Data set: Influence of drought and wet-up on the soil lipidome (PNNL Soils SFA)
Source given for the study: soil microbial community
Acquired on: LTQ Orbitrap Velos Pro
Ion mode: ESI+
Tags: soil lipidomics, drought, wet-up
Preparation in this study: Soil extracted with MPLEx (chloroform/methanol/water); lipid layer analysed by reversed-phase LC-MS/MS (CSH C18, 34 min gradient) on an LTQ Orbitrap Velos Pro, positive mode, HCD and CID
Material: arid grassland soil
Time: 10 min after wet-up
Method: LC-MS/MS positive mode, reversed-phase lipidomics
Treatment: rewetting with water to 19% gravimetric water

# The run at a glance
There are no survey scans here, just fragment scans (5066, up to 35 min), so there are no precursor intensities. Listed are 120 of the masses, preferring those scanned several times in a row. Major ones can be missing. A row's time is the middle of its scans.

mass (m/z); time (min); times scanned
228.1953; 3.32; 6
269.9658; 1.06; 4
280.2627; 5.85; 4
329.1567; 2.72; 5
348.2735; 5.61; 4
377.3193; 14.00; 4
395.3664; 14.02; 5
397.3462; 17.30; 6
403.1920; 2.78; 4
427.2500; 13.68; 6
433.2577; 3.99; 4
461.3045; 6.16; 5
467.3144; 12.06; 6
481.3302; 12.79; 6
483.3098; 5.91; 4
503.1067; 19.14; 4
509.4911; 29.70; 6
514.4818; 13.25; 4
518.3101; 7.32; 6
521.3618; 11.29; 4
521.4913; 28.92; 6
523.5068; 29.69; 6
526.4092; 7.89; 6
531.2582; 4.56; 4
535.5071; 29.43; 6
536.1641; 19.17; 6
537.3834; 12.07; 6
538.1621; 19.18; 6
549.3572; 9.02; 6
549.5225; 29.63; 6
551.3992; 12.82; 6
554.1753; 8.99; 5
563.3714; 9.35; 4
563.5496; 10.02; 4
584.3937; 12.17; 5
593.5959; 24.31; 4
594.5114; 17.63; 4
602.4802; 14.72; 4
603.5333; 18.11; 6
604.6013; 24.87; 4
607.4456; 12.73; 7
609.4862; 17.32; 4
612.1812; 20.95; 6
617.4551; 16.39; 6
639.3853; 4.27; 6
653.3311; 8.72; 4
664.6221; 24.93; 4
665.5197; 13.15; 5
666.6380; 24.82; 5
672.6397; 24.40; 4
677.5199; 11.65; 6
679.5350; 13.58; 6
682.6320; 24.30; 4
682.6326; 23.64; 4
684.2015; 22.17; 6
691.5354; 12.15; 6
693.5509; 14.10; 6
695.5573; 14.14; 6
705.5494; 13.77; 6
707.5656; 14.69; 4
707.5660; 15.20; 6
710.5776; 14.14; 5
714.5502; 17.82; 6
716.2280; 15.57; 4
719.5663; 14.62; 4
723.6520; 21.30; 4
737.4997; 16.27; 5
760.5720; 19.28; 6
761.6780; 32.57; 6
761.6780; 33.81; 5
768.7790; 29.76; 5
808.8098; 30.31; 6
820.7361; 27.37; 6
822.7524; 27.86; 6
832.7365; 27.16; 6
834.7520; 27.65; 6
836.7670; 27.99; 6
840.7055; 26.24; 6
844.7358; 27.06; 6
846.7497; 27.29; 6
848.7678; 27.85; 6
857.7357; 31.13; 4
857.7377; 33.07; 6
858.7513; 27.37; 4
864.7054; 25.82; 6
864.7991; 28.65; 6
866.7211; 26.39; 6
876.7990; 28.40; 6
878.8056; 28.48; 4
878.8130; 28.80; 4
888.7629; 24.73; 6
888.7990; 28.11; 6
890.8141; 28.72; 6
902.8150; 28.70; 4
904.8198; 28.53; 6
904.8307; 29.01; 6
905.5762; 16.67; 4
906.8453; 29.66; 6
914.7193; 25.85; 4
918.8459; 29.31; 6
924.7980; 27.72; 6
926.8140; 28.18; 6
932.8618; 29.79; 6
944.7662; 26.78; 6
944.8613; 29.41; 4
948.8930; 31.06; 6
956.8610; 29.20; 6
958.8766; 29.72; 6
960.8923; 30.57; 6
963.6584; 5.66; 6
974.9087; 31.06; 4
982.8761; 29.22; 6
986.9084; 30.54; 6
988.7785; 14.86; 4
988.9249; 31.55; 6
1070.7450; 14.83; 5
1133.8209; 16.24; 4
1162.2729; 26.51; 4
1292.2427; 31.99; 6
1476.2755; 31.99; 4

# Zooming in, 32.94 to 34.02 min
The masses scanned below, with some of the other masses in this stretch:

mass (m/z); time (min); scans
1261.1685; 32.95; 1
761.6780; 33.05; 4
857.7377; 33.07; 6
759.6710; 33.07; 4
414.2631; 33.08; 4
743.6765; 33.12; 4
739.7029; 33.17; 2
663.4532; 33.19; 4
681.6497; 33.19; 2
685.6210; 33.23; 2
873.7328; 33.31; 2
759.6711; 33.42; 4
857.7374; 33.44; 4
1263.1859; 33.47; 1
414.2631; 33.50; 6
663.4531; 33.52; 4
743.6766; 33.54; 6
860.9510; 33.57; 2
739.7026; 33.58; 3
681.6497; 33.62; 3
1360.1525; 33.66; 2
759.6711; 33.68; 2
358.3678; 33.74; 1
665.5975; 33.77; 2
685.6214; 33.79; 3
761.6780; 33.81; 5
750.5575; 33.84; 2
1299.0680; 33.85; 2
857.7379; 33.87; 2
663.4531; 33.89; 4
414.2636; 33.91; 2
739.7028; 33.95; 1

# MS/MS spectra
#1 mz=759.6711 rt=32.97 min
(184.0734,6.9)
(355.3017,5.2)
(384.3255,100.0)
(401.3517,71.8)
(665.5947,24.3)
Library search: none. Formula candidates: C44H92N2O5P+ 0.28.

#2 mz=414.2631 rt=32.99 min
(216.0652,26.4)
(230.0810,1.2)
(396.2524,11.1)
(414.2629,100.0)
Fragment formulas: 396.2524 C25H34NO3+, 230.0810 C13H12NO3+, 216.0652 C12H10NO3+. Ion C25H36NO4+, likely [M+H]+ of C25H35NO4; structure open.
Candidates for C25H35NO4 [M+H]+, with the chance of each: CCC(C)CC(C)CCC1CCCC(c2c(O)c(-c3ccc(O)cc3)c[nH]c2=O)O1: 0.21 | CCC(C)CC(C)CCC1CCCC(c2c(O)c(-c3ccccc3)cn(O)c2=O)O1 (in silico): 0.04 | none of these: 0.75

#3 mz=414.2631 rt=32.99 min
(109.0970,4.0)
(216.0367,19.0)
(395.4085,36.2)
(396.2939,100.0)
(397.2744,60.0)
The ion is C25H36NO4+. This scan alone may not settle the call. Much of the strong signal is not assigned to this ion.

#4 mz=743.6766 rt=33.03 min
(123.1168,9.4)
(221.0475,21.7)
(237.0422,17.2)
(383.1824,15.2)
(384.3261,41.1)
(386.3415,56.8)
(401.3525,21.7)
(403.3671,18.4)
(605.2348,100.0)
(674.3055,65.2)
Tentative composition C49H88N2NaO+. This scan alone may not settle the call.

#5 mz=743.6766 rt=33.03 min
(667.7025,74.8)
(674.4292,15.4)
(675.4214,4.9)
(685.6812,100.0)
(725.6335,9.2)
Tentative composition C49H88N2NaO+. This scan alone may not settle the call. Much of the strong signal is not assigned to this ion.

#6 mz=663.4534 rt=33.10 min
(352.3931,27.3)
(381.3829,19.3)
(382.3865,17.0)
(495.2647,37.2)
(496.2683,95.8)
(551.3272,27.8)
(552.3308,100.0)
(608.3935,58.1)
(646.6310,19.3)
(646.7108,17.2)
Assigned ions: 551.3272 C34H48O4P+, 495.2647 C30H40O4P+. The ion is C42H64O4P+.

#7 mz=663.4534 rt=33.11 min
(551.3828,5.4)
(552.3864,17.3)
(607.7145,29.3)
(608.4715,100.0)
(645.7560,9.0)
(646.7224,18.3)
The ion is C42H64O4P+. This scan alone may not settle the call. Much of the strong signal is not assigned to this ion.

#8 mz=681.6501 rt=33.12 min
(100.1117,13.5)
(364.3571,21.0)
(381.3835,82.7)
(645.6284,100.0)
Fragment formulas: 645.6284 C42H81N2O2+, 381.3835 C24H49N2O+, 364.3571 C24H46NO+, 100.1117 C6H14N+. Tentatively CCCCCCC(O)CCCCCCCCCCC(=O)NCCCCCCNC(=O)CCCCCCCCCCC(O)CCCCCC or a related isomer (C42H84N2O4, [M+H]+). Class: Fatty Acyls.

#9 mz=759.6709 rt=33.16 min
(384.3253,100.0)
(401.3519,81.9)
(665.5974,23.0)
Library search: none. Formula candidates: C44H92N2O5P+ 0.21; C51H87N2O2+ 0.08.

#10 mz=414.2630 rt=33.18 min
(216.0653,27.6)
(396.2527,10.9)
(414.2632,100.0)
Assigned ions: 396.2527 C25H34NO3+, 216.0653 C12H10NO3+. Ion C25H36NO4+, likely [M+H]+ of C25H35NO4; structure open.
Candidates for C25H35NO4 [M+H]+, with the chance of each: CCC(C)CC(C)CCC1CCCC(c2c(O)c(-c3ccc(O)cc3)c[nH]c2=O)O1: 0.21 | CCC(C)CC(C)CCC1CCCC(c2c(O)c(-c3ccccc3)cn(O)c2=O)O1 (in silico): 0.04 | none of these: 0.75

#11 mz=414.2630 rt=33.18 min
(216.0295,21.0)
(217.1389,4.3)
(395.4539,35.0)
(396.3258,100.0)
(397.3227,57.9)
The ion is C25H36NO4+. This scan alone may not settle the call. Much of the strong signal is not assigned to this ion.

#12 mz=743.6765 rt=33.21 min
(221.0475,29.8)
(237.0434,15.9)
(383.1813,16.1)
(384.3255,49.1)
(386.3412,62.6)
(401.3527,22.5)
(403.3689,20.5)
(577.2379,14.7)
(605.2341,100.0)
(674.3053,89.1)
The ion is C49H88N2NaO+. This scan alone may not settle the call.

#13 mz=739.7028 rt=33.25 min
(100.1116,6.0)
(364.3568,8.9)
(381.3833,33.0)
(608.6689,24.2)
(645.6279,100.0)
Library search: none. Formula candidates: C49H91N2O2+ 0.39. Fragments with one fitting formula: 100.1116 C6H14N+.

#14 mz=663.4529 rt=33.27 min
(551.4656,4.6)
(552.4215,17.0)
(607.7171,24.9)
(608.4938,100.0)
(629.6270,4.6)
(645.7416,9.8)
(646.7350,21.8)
The ion is C42H64O4P+. This scan alone may not settle the call. Much of the strong signal is not assigned to this ion.

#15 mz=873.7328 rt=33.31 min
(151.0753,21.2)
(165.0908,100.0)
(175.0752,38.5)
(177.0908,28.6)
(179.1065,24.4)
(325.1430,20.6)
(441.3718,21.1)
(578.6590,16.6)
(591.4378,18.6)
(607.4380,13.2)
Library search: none. Formula: undetermined. Fragments with one fitting formula: 151.0753 C9H11O2+.

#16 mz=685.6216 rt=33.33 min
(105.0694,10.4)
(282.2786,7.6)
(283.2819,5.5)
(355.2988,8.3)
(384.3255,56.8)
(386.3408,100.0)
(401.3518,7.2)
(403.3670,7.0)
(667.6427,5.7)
Fragments: 401.3518 C26H45N2O+, 386.3408 C26H44NO+, 384.3255 C26H42NO+, 355.2988 C25H39O+, 282.2786 C18H36NO+, 105.0694 C8H9+. Tentative composition C44H81N2O3+.
Candidates for C44H80N2O3 [M+H]+, with the chance of each: CCCCCCCCCCCCCCCCCC(=O)NCc1cccc(CNC(=O)CCCCCCCCCCC(O)CCCCCC)c1: 0.15 | CCCCCCCCCCCCCCCCCC(=O)NCc1ccc(CNC(=O)CCCCCCCCCCC(O)CCCCCC)cc1 (in silico): 0.04 | none of these: 0.81

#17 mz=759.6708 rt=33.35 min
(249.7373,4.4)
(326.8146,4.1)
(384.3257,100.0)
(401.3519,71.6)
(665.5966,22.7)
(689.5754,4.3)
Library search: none. Formula candidates: C44H92N2O5P+ 0.13.

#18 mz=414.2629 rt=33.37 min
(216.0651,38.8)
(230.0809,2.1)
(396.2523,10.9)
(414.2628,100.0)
Assigned product ions: 396.2523 C25H34NO3+, 230.0809 C13H12NO3+, 216.0651 C12H10NO3+. Ion C25H36NO4+, likely [M+H]+ of C25H35NO4; structure open.
Candidates for C25H35NO4 [M+H]+, with the chance of each: CCC(C)CC(C)CCC1CCCC(c2c(O)c(-c3ccc(O)cc3)c[nH]c2=O)O1: 0.21 | CCC(C)CC(C)CCC1CCCC(c2c(O)c(-c3ccccc3)cn(O)c2=O)O1 (in silico): 0.04 | none of these: 0.75

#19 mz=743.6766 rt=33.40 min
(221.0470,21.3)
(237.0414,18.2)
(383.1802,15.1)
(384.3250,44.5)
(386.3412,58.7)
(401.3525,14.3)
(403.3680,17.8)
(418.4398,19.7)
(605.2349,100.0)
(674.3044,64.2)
Tentative composition C49H88N2NaO+. This scan alone may not settle the call.

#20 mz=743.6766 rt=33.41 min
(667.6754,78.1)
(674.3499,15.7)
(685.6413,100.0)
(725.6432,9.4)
Tentative composition C49H88N2NaO+. This scan alone may not settle the call.

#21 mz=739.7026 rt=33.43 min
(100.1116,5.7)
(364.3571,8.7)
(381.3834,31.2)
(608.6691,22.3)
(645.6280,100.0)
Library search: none. Formula candidates: C49H91N2O2+ 0.44. Fragments with one fitting formula: 100.1116 C6H14N+.

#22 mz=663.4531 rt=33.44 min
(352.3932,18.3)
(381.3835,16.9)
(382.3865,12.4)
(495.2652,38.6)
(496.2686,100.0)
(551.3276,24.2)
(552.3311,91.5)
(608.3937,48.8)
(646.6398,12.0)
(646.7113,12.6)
Assigned ions: 551.3276 C34H48O4P+, 495.2652 C30H40O4P+. The ion is C42H64O4P+.

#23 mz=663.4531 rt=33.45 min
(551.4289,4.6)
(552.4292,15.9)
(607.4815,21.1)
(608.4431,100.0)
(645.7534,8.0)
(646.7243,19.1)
The ion is C42H64O4P+. This scan alone may not settle the call. Much of the strong signal is not assigned to this ion.

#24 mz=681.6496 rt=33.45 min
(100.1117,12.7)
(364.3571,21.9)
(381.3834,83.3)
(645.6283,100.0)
Fragments: 645.6283 C42H81N2O2+, 381.3834 C24H49N2O+, 364.3571 C24H46NO+, 100.1117 C6H14N+. Tentatively CCCCCCC(O)CCCCCCCCCCC(=O)NCCCCCCNC(=O)CCCCCCCCCCC(O)CCCCCC or a related isomer (C42H84N2O4, [M+H]+). Class: Fatty Acyls.

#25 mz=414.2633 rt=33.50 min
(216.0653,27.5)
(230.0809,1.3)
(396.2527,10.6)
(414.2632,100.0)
Assigned ions: 396.2527 C25H34NO3+, 230.0809 C13H12NO3+, 216.0653 C12H10NO3+. Ion C25H36NO4+, likely [M+H]+ of C25H35NO4; structure open.
Candidates for C25H35NO4 [M+H]+, with the chance of each: CCC(C)CC(C)CCC1CCCC(c2c(O)c(-c3ccc(O)cc3)c[nH]c2=O)O1: 0.21 | CCC(C)CC(C)CCC1CCCC(c2c(O)c(-c3ccccc3)cn(O)c2=O)O1 (in silico): 0.04 | none of these: 0.75

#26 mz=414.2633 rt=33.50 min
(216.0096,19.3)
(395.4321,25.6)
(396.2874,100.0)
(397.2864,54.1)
The ion is C25H36NO4+. This scan alone may not settle the call. Much of the strong signal is not assigned to this ion.

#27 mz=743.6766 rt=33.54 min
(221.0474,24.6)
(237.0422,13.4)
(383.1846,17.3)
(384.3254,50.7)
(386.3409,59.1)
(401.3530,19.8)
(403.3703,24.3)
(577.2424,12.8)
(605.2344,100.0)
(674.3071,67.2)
Tentative composition C49H88N2NaO+. This scan alone may not settle the call.

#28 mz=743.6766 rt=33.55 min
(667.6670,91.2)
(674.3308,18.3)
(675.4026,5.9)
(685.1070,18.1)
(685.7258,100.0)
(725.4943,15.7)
Tentative composition C49H88N2NaO+. This scan alone may not settle the call. Much of the strong signal is not assigned to this ion.

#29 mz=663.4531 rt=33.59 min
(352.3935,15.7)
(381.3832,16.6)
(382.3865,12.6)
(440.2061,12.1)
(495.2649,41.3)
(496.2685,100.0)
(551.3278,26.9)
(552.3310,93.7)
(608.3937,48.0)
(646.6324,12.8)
Fragments: 551.3278 C34H48O4P+, 495.2649 C30H40O4P+. The ion is C42H64O4P+.

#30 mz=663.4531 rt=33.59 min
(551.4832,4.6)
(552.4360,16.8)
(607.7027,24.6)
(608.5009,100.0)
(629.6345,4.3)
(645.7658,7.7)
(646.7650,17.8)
The ion is C42H64O4P+. This scan alone may not settle the call. Much of the strong signal is not assigned to this ion.

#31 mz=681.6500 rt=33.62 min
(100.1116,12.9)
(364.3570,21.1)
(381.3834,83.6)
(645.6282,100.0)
Assigned ions: 645.6282 C42H81N2O2+, 381.3834 C24H49N2O+, 364.3570 C24H46NO+. Tentatively CCCCCCC(O)CCCCCCCCCCC(=O)NCCCCCCNC(=O)CCCCCCCCCCC(O)CCCCCC or a related isomer (C42H84N2O4, [M+H]+). Class: Fatty Acyls.

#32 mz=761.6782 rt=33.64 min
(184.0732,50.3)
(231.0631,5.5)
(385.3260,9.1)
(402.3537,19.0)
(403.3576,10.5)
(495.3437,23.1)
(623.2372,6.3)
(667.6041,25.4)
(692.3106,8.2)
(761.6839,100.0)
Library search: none. Formula: undetermined.

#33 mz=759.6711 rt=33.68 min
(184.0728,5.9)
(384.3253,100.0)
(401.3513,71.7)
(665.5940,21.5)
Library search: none. Formula candidates: C44H92N2O5P+ 0.15.

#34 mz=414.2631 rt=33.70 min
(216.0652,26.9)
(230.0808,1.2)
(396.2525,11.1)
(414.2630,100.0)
Peaks explained: 396.2525 C25H34NO3+, 230.0808 C13H12NO3+, 216.0652 C12H10NO3+. Ion C25H36NO4+, likely [M+H]+ of C25H35NO4; structure open.
Candidates for C25H35NO4 [M+H]+, with the chance of each: CCC(C)CC(C)CCC1CCCC(c2c(O)c(-c3ccc(O)cc3)c[nH]c2=O)O1: 0.21 | CCC(C)CC(C)CCC1CCCC(c2c(O)c(-c3ccccc3)cn(O)c2=O)O1 (in silico): 0.04 | none of these: 0.75

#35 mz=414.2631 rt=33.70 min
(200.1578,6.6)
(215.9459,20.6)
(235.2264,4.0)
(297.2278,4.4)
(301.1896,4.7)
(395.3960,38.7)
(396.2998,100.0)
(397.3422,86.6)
The ion is C25H36NO4+. This scan alone may not settle the call. Much of the strong signal is not assigned to this ion.

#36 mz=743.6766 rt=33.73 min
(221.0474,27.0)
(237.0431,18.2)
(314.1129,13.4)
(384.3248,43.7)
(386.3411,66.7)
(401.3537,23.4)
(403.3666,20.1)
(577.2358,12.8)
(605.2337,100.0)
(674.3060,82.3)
Tentative composition C49H88N2NaO+. This scan alone may not settle the call.

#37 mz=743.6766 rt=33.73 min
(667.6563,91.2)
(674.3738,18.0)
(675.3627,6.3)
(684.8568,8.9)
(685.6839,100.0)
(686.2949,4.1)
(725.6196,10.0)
Tentative composition C49H88N2NaO+. This scan alone may not settle the call. Much of the strong signal is not assigned to this ion.

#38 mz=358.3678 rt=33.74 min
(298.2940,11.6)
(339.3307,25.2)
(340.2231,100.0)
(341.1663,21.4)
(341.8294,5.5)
Tentative composition C22H48NO2+.

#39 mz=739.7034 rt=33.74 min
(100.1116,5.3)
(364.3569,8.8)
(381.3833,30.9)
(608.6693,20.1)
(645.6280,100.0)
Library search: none. Formula candidates: C49H91N2O2+ 0.61. Under C49H91N2O2+: assigned ions: 645.6280 C42H81N2O2+, 608.6693 C41H86NO+, 381.3833 C24H49N2O+.

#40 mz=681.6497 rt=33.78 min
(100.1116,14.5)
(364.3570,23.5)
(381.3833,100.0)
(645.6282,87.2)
Assigned product ions: 645.6282 C42H81N2O2+, 381.3833 C24H49N2O+, 364.3570 C24H46NO+, 100.1116 C6H14N+. Tentatively CCCCCCC(O)CCCCCCCCCCC(=O)NCCCCCCNC(=O)CCCCCCCCCCC(O)CCCCCC or a related isomer (C42H84N2O4, [M+H]+). Class: Fatty Acyls.

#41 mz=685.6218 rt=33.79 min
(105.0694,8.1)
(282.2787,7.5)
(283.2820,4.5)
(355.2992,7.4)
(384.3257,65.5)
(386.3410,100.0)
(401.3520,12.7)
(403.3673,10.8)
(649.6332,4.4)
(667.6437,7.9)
Assigned product ions: 403.3673 C26H47N2O+, 401.3520 C26H45N2O+, 386.3410 C26H44NO+, 384.3257 C26H42NO+, 282.2787 C18H36NO+, 105.0694 C8H9+. Tentative composition C44H81N2O3+.
Candidates for C44H80N2O3 [M+H]+, with the chance of each: CCCCCCCCCCCCCCCCCC(=O)NCc1cccc(CNC(=O)CCCCCCCCCCC(O)CCCCCC)c1: 0.15 | CCCCCCCCCCCCCCCCCC(=O)NCc1ccc(CNC(=O)CCCCCCCCCCC(O)CCCCCC)cc1 (in silico): 0.04 | none of these: 0.81

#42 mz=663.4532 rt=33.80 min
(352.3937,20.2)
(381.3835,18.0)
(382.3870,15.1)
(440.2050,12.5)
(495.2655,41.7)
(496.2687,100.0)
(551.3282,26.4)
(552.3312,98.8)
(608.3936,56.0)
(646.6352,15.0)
Fragment formulas: 551.3282 C34H48O4P+, 495.2655 C30H40O4P+. The ion is C42H64O4P+.

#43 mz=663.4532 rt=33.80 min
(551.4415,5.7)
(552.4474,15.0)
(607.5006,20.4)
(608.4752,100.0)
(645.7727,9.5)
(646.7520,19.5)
The ion is C42H64O4P+. This scan alone may not settle the call.

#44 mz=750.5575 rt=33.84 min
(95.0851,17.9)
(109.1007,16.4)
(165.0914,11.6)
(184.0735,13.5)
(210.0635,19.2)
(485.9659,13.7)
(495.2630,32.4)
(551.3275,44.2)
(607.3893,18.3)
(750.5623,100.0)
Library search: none. Formula: undetermined. Fragments with one fitting formula: 109.1007 C8H13+, 95.0851 C7H11+.

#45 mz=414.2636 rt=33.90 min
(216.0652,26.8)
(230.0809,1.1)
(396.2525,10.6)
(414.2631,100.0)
Fragment formulas: 396.2525 C25H34NO3+, 230.0809 C13H12NO3+, 216.0652 C12H10NO3+. Ion C25H36NO4+, likely [M+H]+ of C25H35NO4; structure open.
Candidates for C25H35NO4 [M+H]+, with the chance of each: CCC(C)CC(C)CCC1CCCC(c2c(O)c(-c3ccc(O)cc3)c[nH]c2=O)O1: 0.21 | CCC(C)CC(C)CCC1CCCC(c2c(O)c(-c3ccccc3)cn(O)c2=O)O1 (in silico): 0.04 | none of these: 0.75

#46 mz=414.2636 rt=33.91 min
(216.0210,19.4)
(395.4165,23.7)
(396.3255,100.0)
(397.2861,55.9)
The ion is C25H36NO4+. This scan alone may not settle the call. Much of the strong signal is not assigned to this ion.

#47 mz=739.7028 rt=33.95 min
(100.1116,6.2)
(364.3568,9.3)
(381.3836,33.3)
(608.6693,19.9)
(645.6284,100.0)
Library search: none. Formula candidates: C49H91N2O2+ 0.47. Fragments with one fitting formula: 100.1116 C6H14N+.

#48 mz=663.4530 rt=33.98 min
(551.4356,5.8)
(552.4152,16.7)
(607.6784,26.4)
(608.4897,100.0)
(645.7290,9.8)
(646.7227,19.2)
The ion is C42H64O4P+. This scan alone may not settle the call. Much of the strong signal is not assigned to this ion.

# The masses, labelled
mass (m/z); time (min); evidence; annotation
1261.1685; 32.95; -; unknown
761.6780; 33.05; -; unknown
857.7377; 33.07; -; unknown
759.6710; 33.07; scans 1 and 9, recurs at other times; unknown (perhaps background, or a peak's tail)
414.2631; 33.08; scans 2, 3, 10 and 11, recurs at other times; probably C25H35NO4 [M+H]+ (perhaps background, or a peak's tail)
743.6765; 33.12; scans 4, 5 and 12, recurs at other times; tentatively C49H88N2NaO+ (perhaps background, or a peak's tail)
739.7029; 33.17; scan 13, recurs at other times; unknown (perhaps background, or a peak's tail)
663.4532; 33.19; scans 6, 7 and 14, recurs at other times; probably C42H64O4P+ (perhaps background, or a peak's tail)
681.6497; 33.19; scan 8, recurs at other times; tentatively CCCCCCC(O)CCCCCCCCCCC(=O)NCCCCCCNC(=O)CCCCCCCCCCC(O)CCCCCC or an isomer, C42H84N2O4 [M+H]+, usually a lab contaminant (perhaps background, or a peak's tail)
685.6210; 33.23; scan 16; tentatively C44H81N2O3+
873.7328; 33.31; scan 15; unknown
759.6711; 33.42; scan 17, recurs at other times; unknown (perhaps background, or a peak's tail)
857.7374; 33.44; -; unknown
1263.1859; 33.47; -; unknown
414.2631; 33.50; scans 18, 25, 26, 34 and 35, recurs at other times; probably C25H35NO4 [M+H]+ (perhaps background, or a peak's tail)
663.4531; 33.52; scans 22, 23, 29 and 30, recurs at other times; probably C42H64O4P+ (perhaps background, or a peak's tail)
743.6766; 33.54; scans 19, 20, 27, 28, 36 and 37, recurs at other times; tentatively C49H88N2NaO+ (perhaps background, or a peak's tail)
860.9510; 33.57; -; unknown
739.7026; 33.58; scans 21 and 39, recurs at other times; unknown (perhaps background, or a peak's tail)
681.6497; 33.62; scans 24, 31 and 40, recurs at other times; tentatively CCCCCCC(O)CCCCCCCCCCC(=O)NCCCCCCNC(=O)CCCCCCCCCCC(O)CCCCCC or an isomer, C42H84N2O4 [M+H]+, usually a lab contaminant (perhaps background, or a peak's tail)
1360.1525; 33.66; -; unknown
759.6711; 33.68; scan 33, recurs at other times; unknown (perhaps background, or a peak's tail)
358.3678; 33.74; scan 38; tentatively C22H48NO2+
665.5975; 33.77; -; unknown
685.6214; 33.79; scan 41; tentatively C44H81N2O3+
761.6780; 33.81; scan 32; unknown
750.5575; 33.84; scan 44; unknown
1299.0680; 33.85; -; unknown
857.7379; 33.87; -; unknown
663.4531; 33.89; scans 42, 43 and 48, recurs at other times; probably C42H64O4P+ (perhaps background, or a peak's tail)
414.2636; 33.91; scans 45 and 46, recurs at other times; probably C25H35NO4 [M+H]+ (perhaps background, or a peak's tail)
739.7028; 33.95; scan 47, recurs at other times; unknown (perhaps background, or a peak's tail)